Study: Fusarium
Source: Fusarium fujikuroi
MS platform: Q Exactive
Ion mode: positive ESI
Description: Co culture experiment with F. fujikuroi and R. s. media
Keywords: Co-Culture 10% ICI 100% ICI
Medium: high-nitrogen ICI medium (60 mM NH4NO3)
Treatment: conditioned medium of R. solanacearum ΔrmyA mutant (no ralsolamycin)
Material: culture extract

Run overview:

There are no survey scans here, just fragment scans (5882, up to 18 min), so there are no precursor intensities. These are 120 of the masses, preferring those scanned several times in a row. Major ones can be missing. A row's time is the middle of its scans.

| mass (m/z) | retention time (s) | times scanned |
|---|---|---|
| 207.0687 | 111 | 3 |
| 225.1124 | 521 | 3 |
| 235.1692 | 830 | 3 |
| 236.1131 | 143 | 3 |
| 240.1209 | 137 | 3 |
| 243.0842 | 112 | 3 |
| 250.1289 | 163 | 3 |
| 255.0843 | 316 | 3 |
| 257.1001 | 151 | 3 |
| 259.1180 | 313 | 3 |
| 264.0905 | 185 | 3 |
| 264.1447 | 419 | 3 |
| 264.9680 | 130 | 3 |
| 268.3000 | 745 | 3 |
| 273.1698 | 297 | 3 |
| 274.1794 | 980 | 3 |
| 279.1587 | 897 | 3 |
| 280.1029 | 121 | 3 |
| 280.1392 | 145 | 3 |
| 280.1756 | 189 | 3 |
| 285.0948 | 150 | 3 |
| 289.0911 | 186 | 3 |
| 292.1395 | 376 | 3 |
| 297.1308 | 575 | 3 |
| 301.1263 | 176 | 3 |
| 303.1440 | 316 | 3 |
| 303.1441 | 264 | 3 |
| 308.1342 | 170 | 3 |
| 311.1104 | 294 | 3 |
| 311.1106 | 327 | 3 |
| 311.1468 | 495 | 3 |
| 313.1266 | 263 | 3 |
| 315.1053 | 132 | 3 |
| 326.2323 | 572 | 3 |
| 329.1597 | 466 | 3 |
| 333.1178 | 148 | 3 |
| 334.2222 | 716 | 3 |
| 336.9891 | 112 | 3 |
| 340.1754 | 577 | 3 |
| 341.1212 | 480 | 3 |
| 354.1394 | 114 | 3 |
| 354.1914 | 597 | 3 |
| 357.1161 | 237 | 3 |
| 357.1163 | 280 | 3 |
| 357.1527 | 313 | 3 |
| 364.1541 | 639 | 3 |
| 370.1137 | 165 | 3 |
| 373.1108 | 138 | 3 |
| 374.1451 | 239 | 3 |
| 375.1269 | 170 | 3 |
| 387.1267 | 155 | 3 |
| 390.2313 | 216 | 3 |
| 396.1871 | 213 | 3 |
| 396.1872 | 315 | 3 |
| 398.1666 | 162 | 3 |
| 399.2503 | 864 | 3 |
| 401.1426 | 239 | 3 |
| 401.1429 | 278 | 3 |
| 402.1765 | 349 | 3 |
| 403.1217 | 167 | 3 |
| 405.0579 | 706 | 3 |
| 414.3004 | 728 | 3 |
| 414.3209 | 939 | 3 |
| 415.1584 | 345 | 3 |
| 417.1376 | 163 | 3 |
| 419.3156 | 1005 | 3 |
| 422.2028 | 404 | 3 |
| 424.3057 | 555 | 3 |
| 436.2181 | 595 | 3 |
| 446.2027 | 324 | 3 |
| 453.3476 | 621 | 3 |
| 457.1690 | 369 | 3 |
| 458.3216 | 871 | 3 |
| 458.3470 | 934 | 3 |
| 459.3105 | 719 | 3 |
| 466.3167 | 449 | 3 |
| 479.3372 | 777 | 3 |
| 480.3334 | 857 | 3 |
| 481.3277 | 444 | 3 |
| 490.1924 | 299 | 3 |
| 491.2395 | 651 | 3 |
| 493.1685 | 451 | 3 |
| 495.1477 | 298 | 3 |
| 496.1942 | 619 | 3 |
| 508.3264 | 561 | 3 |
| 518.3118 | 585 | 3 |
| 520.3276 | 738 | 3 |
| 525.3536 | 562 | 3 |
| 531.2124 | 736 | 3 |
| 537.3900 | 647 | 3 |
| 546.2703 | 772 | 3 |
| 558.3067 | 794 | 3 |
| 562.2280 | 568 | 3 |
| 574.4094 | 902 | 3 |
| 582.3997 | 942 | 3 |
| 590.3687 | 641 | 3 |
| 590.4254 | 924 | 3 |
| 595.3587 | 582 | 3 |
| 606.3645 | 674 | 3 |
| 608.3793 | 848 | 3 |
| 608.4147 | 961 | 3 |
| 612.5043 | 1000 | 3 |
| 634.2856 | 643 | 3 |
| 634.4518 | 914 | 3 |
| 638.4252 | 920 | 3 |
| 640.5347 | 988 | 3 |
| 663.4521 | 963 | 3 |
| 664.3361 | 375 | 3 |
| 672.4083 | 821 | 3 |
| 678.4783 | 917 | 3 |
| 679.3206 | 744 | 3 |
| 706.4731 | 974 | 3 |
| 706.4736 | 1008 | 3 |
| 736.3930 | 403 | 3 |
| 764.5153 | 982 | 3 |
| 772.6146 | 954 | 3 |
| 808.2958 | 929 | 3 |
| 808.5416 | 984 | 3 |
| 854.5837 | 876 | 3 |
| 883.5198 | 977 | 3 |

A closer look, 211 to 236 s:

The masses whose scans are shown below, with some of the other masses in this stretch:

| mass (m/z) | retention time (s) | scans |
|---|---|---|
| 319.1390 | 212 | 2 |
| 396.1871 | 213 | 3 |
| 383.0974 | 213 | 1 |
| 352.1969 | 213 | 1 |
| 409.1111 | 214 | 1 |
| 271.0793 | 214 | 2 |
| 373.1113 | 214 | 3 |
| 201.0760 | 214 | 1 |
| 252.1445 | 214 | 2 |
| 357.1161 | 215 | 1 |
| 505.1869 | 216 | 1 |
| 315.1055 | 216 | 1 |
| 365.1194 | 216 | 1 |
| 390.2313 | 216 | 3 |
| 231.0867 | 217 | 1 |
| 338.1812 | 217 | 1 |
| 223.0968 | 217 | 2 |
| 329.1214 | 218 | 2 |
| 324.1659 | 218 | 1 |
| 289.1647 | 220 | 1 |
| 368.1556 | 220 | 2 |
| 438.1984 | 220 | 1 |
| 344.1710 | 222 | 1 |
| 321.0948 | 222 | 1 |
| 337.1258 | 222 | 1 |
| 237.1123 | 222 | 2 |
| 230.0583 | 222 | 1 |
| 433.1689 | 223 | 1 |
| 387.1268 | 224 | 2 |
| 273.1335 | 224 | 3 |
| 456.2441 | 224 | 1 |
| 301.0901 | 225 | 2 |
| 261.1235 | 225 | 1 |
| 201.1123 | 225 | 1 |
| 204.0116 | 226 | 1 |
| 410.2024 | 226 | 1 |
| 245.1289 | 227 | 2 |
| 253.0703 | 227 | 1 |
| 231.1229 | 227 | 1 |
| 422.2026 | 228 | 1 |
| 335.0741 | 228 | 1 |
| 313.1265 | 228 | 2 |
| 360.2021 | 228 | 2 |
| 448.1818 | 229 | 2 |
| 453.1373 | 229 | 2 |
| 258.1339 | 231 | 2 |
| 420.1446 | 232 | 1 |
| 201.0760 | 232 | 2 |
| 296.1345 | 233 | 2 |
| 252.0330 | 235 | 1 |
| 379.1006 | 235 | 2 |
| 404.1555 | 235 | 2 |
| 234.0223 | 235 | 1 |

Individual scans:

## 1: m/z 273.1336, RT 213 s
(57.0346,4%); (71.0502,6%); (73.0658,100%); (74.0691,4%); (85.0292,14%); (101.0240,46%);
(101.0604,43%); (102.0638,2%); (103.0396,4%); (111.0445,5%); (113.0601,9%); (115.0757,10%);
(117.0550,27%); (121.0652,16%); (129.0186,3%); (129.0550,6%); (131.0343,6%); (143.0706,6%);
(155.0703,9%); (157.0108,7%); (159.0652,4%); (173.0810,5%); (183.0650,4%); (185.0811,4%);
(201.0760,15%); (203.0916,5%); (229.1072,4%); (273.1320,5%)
Tentative formulas, best first: C13H21O6+ 0.78. Top candidate: [M+H]+ of C13H20O6. Under C13H21O6+: assigned product ions: 229.1072 C11H17O5+, 203.0916 C9H15O5+, 201.0760 C9H13O5+, 185.0811 C9H13O4+, 183.0650 C9H11O4+, 173.0810 C8H13O4+, 159.0652 C7H11O4+, 155.0703 C8H11O3+, 131.0343 C5H7O4+, 129.0550 C6H9O3+, 121.0652 C8H9O+, 117.0550 C5H9O3+, 115.0757 C6H11O2+, 113.0601 C6H9O2+, 111.0445 C6H7O2+, 103.0396 C4H7O3+, 101.0604 C5H9O2+, 101.0240 C4H5O3+, 85.0292 C4H5O2+, 73.0658 C4H9O+, 71.0502 C4H7O+. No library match.

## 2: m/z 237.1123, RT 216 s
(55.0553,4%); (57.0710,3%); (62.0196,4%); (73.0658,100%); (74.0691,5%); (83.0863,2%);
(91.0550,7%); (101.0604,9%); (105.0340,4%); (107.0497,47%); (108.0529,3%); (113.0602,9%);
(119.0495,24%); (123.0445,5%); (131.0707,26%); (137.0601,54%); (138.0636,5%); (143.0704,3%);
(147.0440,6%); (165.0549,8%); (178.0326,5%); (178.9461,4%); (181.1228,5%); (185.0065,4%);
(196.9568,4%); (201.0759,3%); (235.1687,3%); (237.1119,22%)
Likely formula C13H16O4 ([M+H]+, ion C13H17O4+). Estimated probability 0.95.
Fragment ions: 73.0658 = C4H9O+ loss of C9H8O3; 91.0550 = C7H7+ loss of C6H10O4; 101.0604 = C5H9O2+ loss of C8H8O2; 107.0497 = C7H7O+ loss of C6H10O3; 113.0602 = C6H9O2+ loss of C7H8O2; 119.0495 = C8H7O+ loss of C5H10O3; 123.0445 = C7H7O2+ loss of C6H10O2; 131.0707 = C6H11O3+ loss of C7H6O; 137.0601 = C8H9O2+ loss of C5H8O2; 147.0440 = C9H7O2+ loss of C4H10O2; 165.0549 = C9H9O3+ loss of C4H8O; 181.1228 = C11H17O2+ loss of C2O2; 237.1119 = C13H17O4+ (precursor)

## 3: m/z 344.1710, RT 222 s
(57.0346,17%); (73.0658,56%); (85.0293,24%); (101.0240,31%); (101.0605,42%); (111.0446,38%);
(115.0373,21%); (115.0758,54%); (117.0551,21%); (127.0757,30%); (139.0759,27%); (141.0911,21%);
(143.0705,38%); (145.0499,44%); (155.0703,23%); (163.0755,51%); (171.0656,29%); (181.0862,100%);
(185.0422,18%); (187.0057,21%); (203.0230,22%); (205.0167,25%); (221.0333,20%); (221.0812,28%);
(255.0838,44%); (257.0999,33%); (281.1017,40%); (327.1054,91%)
Losses from the precursor: C8H13NO5 to 141.0911. Low-mass fragments fit 117.0551 C5H9O3+, 101.0605 C5H9O2+, 101.0240 C4H5O3+, 85.0293 C4H5O2+, 73.0658 C4H9O+, 57.0346 C3H5O+. Formula: undetermined. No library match.

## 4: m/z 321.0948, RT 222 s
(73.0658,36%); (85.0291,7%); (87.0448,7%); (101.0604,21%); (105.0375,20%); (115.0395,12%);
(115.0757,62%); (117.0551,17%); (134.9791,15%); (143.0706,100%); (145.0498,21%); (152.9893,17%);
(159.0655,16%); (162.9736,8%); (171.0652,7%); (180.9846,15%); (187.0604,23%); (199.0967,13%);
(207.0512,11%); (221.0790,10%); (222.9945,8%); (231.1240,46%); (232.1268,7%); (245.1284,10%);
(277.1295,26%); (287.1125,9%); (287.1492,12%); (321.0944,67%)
Likely formula C14H18O7 ([M+Na]+, ion C14H18NaO7+). This ion alone may not settle the call. Estimated probability 0.87.
Fragment ions: 73.0658 = C4H9O+; 85.0291 = C4H5O2+; 87.0448 = C4H7O2+; 101.0604 = C5H9O2+; 115.0395 = C5H7O3+; 115.0757 = C6H11O2+; 117.0551 = C5H9O3+; 145.0498 = C6H9O4+ loss of C8H9NaO3; 159.0655 = C7H11O4+ loss of C7H7NaO3; 171.0652 = C8H11O4+ loss of C6H7NaO3; 187.0604 = C8H11O5+ loss of C6H7NaO2; 199.0967 = C10H15O4+ loss of C4H3NaO3; 207.0512 = C7H11O7+ loss of C7H7Na; 221.0790 = C10H14NaO4+ loss of C4H4O3; 321.0944 = C14H18NaO7+ (precursor)

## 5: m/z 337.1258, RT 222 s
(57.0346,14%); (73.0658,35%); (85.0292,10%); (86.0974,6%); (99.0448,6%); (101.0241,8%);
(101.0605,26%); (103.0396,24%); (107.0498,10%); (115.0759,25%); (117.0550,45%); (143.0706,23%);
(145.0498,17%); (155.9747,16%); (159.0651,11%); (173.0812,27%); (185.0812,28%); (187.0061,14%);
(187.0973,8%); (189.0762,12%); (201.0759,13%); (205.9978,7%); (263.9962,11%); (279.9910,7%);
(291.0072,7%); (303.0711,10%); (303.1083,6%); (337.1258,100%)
Low-mass fragments fit 117.0550 C5H9O3+, 103.0396 C4H7O3+, 101.0605 C5H9O2+, 101.0241 C4H5O3+, 99.0448 C5H7O2+, 86.0974 C5H12N+, 85.0292 C4H5O2+, 73.0658 C4H9O+, 57.0346 C3H5O+. Formula: undetermined. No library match.

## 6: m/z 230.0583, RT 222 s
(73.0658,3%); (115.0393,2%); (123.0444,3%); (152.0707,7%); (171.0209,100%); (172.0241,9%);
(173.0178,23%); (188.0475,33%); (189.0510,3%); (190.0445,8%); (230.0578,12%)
Losses from the precursor: C2H2O to 188.0475. Tentative formulas, best first: C9H13NO4P+ 0.18. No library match.

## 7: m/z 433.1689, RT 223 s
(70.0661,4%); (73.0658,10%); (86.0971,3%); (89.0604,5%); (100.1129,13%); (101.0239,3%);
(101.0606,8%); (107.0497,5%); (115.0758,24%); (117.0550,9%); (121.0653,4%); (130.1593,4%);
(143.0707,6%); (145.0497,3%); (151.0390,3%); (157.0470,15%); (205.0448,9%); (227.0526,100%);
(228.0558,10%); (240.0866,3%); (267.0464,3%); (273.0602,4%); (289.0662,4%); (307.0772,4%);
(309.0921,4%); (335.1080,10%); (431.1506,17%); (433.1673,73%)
Low-mass fragments fit 117.0550 C5H9O3+, 101.0606 C5H9O2+, 100.1129 C6H14N+, 73.0658 C4H9O+. Formula: undetermined. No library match.

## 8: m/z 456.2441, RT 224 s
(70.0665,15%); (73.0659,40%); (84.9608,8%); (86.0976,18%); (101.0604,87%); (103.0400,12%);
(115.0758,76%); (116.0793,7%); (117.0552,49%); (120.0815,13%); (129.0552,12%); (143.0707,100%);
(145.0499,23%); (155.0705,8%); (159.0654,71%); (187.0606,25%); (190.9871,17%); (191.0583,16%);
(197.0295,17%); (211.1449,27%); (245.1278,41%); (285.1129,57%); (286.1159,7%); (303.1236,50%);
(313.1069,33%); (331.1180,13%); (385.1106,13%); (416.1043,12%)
Low-mass fragments fit 120.0815 C8H10N+, 117.0552 C5H9O3+, 103.0400 C4H7O3+, 101.0604 C5H9O2+, 86.0976 C5H12N+, 73.0659 C4H9O+, 70.0665 C4H8N+. Often a marker: 86.0976 (leucine or isoleucine immonium), 70.0665 (proline immonium); isomers are possible. Formula: undetermined. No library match.

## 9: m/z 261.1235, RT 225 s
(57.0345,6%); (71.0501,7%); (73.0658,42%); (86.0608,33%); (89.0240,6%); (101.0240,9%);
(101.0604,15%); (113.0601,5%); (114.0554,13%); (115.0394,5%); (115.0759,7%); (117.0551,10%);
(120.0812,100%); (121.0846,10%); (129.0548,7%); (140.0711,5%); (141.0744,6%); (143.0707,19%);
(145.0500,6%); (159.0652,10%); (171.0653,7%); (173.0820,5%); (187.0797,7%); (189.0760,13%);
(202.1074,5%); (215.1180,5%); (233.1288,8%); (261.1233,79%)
The ion is C14H17N2O3+. Estimated probability 1.00. Likely class: Carboxylic acids and derivatives.
Fragment ions: 57.0345 = C3H5O+; 71.0501 = C4H7O+ loss of C10H10N2O2; 73.0658 = C4H9O+ loss of C10H8N2O2; 86.0608 = C4H8NO+ loss of C10H9NO2; 89.0240 = C3H5O3+ loss of C11H12N2; 101.0240 = C4H5O3+ loss of C10H12N2; 101.0604 = C5H9O2+ loss of C9H8N2O; 113.0601 = C6H9O2+ loss of C8H8N2O; 114.0554 = C5H8NO2+ loss of C9H9NO; 115.0394 = C5H7O3+ loss of C9H10N2; 115.0759 = C6H11O2+ loss of C8H6N2O; 117.0551 = C5H9O3+ loss of C9H8N2; 120.0812 = C8H10N+ loss of C6H7NO3; 129.0548 = C6H9O3+ loss of C8H8N2; 140.0711 = C7H10NO2+ loss of C7H7NO; 215.1180 = C13H15N2O+ loss of CH2O2; 233.1288 = C13H17N2O2+ loss of CO; 261.1233 = C14H17N2O3+ (precursor)

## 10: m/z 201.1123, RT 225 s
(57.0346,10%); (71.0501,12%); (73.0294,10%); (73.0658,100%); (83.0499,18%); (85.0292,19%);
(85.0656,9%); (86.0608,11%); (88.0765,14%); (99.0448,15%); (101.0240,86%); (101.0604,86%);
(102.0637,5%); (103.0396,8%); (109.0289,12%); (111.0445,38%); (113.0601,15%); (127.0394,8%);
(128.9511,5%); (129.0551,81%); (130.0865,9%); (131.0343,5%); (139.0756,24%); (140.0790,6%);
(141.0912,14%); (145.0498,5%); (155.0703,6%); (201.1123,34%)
The ion is C10H17O4+. Estimated probability 0.97.
Fragment ions: 57.0346 = C3H5O+ loss of C7H12O3; 71.0501 = C4H7O+ loss of C6H10O3; 73.0294 = C3H5O2+ loss of C7H12O2; 73.0658 = C4H9O+ loss of C6H8O3; 83.0499 = C5H7O+ loss of C5H10O3; 85.0292 = C4H5O2+ loss of C6H12O2; 85.0656 = C5H9O+ loss of C5H8O3; 99.0448 = C5H7O2+ loss of C5H10O2; 101.0240 = C4H5O3+ loss of C6H12O; 101.0604 = C5H9O2+ loss of C5H8O2; 103.0396 = C4H7O3+ loss of C6H10O; 109.0289 = C6H5O2+; 111.0445 = C6H7O2+ loss of C4H10O2; 113.0601 = C6H9O2+ loss of C4H8O2; 127.0394 = C6H7O3+ loss of C4H10O; 129.0551 = C6H9O3+ loss of C4H8O; 131.0343 = C5H7O4+ loss of C5H10; 139.0756 = C8H11O2+ loss of C2H6O2; 141.0912 = C8H13O2+ loss of C2H4O2; 145.0498 = C6H9O4+ loss of C4H8; 155.0703 = C8H11O3+ loss of C2H6O; 201.1123 = C10H17O4+ (precursor)

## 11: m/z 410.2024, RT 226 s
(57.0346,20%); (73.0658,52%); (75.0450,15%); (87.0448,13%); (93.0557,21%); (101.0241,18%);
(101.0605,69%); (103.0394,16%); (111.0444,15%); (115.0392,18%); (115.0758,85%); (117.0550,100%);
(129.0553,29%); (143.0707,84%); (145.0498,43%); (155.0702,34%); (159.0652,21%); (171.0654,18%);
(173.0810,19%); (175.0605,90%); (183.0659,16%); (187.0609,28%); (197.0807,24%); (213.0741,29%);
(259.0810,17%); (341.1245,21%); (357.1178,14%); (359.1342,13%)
Low-mass fragments fit 117.0550 C5H9O3+, 115.0392 C5H7O3+, 103.0394 C4H7O3+, 101.0605 C5H9O2+, 101.0241 C4H5O3+, 93.0557 C3H9O3+, 87.0448 C4H7O2+, 75.0450 C3H7O2+, 73.0658 C4H9O+, 57.0346 C3H5O+. Formula: undetermined. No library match.

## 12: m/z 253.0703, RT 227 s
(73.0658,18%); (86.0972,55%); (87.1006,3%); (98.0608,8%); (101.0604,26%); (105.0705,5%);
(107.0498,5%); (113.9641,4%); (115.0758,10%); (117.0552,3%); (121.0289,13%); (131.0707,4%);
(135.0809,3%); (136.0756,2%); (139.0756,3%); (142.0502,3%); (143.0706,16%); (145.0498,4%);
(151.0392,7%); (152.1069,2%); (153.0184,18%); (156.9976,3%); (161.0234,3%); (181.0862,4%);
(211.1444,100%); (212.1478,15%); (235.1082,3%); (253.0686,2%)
Losses from the precursor: C5H8O4 to 121.0289. Low-mass fragments fit 105.0705 C8H9+, 101.0604 C5H9O2+, 98.0608 C5H8NO+, 73.0658 C4H9O+. Formula: undetermined. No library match.

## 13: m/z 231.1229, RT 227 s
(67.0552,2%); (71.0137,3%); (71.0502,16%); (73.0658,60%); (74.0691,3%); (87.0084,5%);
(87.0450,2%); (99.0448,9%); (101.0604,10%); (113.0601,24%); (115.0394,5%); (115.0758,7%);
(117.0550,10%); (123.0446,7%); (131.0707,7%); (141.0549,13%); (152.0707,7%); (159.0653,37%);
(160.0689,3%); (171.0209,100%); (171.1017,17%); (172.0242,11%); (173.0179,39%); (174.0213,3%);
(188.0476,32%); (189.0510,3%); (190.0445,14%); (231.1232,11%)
Tentative composition C11H19O5+.

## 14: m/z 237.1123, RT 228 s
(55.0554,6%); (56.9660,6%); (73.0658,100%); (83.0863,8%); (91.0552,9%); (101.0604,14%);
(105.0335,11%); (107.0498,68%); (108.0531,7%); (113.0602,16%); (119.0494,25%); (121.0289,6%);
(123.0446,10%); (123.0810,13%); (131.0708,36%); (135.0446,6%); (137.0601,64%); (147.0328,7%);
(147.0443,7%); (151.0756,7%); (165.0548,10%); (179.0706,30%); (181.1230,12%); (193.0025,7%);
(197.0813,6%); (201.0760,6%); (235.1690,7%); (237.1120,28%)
Likely formula C13H16O4 ([M+H]+, ion C13H17O4+). Estimated probability 0.94.
Fragment ions: 55.0554 = C4H7+ loss of C9H10O4; 73.0658 = C4H9O+ loss of C9H8O3; 83.0863 = C6H11+ loss of C7H6O4; 91.0552 = C7H7+ loss of C6H10O4; 101.0604 = C5H9O2+ loss of C8H8O2; 105.0335 = C7H5O+ loss of C6H12O3; 107.0498 = C7H7O+ loss of C6H10O3; 113.0602 = C6H9O2+ loss of C7H8O2; 119.0494 = C8H7O+ loss of C5H10O3; 121.0289 = C7H5O2+ loss of C6H12O2; 123.0446 = C7H7O2+ loss of C6H10O2; 123.0810 = C8H11O+ loss of C5H6O3; 131.0708 = C6H11O3+ loss of C7H6O; 135.0446 = C8H7O2+ loss of C5H10O2; 137.0601 = C8H9O2+ loss of C5H8O2; 147.0443 = C9H7O2+ loss of C4H10O2; 151.0756 = C9H11O2+ loss of C4H6O2; 165.0548 = C9H9O3+ loss of C4H8O; 179.0706 = C10H11O3+ loss of C3H6O; 181.1230 = C11H17O2+ loss of C2O2; 197.0813 = C10H13O4+ loss of C3H4; 237.1120 = C13H17O4+ (precursor)

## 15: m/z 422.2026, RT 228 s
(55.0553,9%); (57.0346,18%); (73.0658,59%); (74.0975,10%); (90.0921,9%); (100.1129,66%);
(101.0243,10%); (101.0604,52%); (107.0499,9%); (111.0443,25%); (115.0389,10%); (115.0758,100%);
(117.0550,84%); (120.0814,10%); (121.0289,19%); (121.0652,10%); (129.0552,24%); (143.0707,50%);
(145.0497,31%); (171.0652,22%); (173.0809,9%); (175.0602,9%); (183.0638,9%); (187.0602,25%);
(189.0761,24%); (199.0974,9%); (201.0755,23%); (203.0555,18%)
Tentative formulas, best first: C18H32NO10+ 0.67. Under C18H32NO10+: peaks explained: 203.0555 C8H11O6+, 201.0755 C9H13O5+, 199.0974 C10H15O4+, 189.0761 C8H13O5+, 187.0602 C8H11O5+, 175.0602 C7H11O5+, 173.0809 C8H13O4+, 171.0652 C8H11O4+, 145.0497 C6H9O4+, 129.0552 C6H9O3+, 121.0652 C8H9O+, 121.0289 C7H5O2+, 117.0550 C5H9O3+, 115.0758 C6H11O2+, 115.0389 C5H7O3+, 111.0443 C6H7O2+, 107.0499 C7H7O+, 101.0604 C5H9O2+, 101.0243 C4H5O3+, 73.0658 C4H9O+, 57.0346 C3H5O+, 55.0553 C4H7+. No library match.

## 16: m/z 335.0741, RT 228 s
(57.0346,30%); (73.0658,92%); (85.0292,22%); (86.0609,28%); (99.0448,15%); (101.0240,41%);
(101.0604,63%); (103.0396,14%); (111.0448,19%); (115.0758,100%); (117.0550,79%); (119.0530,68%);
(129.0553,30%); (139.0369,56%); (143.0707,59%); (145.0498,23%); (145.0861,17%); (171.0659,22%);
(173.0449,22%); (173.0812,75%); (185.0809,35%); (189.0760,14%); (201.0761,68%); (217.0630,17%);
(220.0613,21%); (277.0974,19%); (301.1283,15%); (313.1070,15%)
Low-mass fragments fit 117.0550 C5H9O3+, 111.0448 C6H7O2+, 103.0396 C4H7O3+, 101.0604 C5H9O2+, 101.0240 C4H5O3+, 99.0448 C5H7O2+, 86.0609 C4H8NO+, 85.0292 C4H5O2+, 73.0658 C4H9O+, 57.0346 C3H5O+. Formula: undetermined. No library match.

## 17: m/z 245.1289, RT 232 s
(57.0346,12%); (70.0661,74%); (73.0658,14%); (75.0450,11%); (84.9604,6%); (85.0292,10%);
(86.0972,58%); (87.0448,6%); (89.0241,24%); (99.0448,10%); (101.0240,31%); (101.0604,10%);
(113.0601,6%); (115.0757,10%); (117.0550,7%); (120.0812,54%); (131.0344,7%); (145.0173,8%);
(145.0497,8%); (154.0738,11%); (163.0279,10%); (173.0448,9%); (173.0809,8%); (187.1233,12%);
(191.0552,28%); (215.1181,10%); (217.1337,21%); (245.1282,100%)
[M+H]+ of C14H16N2O2; probably cyclo(L-Phe-D-Pro), O=C1NC(Cc2ccccc2)C(=O)N2CCCC12 or a near isomer. Estimated probability 0.76. Likely class: Carboxylic acids and derivatives.
Fragment ions: 57.0346 = C3H5O+ loss of C11H12N2O; 70.0661 = C4H8N+ loss of C10H9NO2; 73.0658 = C4H9O+ loss of C10H8N2O; 75.0450 = C3H7O2+ loss of C11H10N2; 85.0292 = C4H5O2+ loss of C10H12N2; 86.0972 = C5H12N+ loss of C9H5NO2; 87.0448 = C4H7O2+ loss of C10H10N2; 99.0448 = C5H7O2+ loss of C9H10N2; 101.0604 = C5H9O2+ loss of C9H8N2; 113.0601 = C6H9O2+ loss of C8H8N2; 115.0757 = C6H11O2+ loss of C8H6N2; 120.0812 = C8H10N+ loss of C6H7NO2; 154.0738 = C7H10N2O2+•; 187.1233 = C12H15N2+ loss of C2H2O2; 215.1181 = C13H15N2O+ loss of CH2O; 217.1337 = C13H17N2O+ loss of CO; 245.1282 = C14H17N2O2+ (precursor)

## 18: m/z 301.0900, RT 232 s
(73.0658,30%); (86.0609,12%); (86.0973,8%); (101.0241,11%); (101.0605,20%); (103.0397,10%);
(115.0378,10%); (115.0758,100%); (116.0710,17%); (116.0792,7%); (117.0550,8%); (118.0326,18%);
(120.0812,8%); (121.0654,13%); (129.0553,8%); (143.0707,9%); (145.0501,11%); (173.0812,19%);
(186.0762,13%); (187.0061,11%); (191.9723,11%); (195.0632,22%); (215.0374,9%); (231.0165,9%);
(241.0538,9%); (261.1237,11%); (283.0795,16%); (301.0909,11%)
Losses from the precursor: H2O to 283.0795. Low-mass fragments fit 120.0812 C8H10N+, 117.0550 C5H9O3+, 116.0710 C5H10NO2+, 103.0397 C4H7O3+, 101.0605 C5H9O2+, 101.0241 C4H5O3+, 86.0973 C5H12N+, 86.0609 C4H8NO+, 73.0658 C4H9O+. Formula: undetermined. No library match.

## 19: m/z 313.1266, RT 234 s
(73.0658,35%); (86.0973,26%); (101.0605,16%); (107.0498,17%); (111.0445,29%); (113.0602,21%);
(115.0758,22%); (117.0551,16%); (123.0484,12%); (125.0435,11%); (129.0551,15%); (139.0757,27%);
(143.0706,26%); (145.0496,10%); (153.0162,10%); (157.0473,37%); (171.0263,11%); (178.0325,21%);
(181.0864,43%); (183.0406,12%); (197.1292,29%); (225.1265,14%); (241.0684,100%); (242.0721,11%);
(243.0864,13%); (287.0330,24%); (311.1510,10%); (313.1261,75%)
Losses from the precursor: C5H8O4 to 181.0864. Low-mass fragments fit 117.0551 C5H9O3+, 101.0605 C5H9O2+, 86.0973 C5H12N+, 73.0658 C4H9O+. Often a marker: 86.0973 (leucine or isoleucine immonium); isomers are possible. Formula: undetermined. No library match.

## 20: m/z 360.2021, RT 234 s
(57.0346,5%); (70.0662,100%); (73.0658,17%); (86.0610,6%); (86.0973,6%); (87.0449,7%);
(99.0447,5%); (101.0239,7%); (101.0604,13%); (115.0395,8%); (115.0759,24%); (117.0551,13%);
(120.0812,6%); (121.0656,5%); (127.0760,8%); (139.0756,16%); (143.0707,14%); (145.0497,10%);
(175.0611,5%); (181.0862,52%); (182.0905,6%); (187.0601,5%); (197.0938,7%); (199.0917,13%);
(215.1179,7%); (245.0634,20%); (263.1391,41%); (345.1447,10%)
Tentative formulas, best first: C17H30NO7+ 0.56. Under C17H30NO7+: assigned product ions: 187.0601 C8H11O5+, 181.0862 C10H13O3+, 175.0611 C7H11O5+, 145.0497 C6H9O4+, 139.0756 C8H11O2+, 127.0760 C7H11O2+, 121.0656 C8H9O+, 117.0551 C5H9O3+, 115.0759 C6H11O2+, 115.0395 C5H7O3+, 101.0604 C5H9O2+, 101.0239 C4H5O3+, 99.0447 C5H7O2+, 87.0449 C4H7O2+, 73.0658 C4H9O+, 57.0346 C3H5O+. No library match.

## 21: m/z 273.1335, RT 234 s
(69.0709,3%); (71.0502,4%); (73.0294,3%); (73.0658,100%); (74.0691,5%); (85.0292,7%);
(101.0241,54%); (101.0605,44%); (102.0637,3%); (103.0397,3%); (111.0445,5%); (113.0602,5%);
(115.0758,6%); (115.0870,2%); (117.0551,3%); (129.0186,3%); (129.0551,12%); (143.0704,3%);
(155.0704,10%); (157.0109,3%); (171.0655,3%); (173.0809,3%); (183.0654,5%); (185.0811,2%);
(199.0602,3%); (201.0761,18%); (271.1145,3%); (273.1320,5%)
Tentative formulas, best first: C13H21O6+ 0.77. Top candidate: [M+H]+ of C13H20O6. Under C13H21O6+: peaks explained: 201.0761 C9H13O5+, 183.0654 C9H11O4+, 155.0704 C8H11O3+, 129.0551 C6H9O3+, 115.0758 C6H11O2+, 113.0602 C6H9O2+, 111.0445 C6H7O2+, 101.0605 C5H9O2+, 101.0241 C4H5O3+, 85.0292 C4H5O2+, 73.0658 C4H9O+. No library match.

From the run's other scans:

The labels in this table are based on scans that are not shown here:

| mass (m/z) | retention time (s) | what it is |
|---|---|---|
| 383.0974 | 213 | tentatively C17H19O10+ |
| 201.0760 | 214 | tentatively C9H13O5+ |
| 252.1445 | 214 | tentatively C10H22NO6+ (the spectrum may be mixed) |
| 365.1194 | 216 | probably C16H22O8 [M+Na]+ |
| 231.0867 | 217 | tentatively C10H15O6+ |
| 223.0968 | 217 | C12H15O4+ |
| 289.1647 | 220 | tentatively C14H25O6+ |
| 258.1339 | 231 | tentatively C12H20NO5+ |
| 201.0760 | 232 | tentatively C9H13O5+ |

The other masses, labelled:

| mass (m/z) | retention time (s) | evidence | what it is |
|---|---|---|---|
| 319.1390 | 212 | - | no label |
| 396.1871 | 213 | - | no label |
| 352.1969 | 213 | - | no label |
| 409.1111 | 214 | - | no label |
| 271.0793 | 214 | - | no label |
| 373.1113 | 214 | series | likely an ethoxylated polymer, in a series 44.026 Da apart in neutral mass |
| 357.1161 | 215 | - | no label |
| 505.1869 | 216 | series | likely an ethoxylated polymer, in a series 44.026 Da apart in neutral mass |
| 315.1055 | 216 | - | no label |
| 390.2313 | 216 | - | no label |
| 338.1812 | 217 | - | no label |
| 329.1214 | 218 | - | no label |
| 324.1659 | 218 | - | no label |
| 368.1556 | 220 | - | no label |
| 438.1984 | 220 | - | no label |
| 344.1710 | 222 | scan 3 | no label |
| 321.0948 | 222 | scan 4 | probably C14H18O7 [M+Na]+ |
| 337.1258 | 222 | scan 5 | no label |
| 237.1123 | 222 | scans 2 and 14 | probably C13H16O4 [M+H]+ |
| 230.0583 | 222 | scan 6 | no label |
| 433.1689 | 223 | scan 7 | no label |
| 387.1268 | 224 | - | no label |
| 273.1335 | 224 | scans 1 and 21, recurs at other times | no label (perhaps background, or a peak's tail) |
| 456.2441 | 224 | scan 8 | no label |
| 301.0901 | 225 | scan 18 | no label |
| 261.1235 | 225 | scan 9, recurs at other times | C14H17N2O3+ (perhaps background, or a peak's tail) |
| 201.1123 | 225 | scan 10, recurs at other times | C10H17O4+ (perhaps background, or a peak's tail) |
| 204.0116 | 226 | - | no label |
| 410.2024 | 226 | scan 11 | no label |
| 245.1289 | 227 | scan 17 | likely cyclo(L-Phe-D-Pro) or an isomer, C14H16N2O2 [M+H]+ |
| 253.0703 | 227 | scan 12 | no label |
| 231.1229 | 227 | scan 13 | tentatively C11H19O5+ |
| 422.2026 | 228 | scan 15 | no label |
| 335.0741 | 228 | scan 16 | no label |
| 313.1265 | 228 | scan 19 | no label |
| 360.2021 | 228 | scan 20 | no label |
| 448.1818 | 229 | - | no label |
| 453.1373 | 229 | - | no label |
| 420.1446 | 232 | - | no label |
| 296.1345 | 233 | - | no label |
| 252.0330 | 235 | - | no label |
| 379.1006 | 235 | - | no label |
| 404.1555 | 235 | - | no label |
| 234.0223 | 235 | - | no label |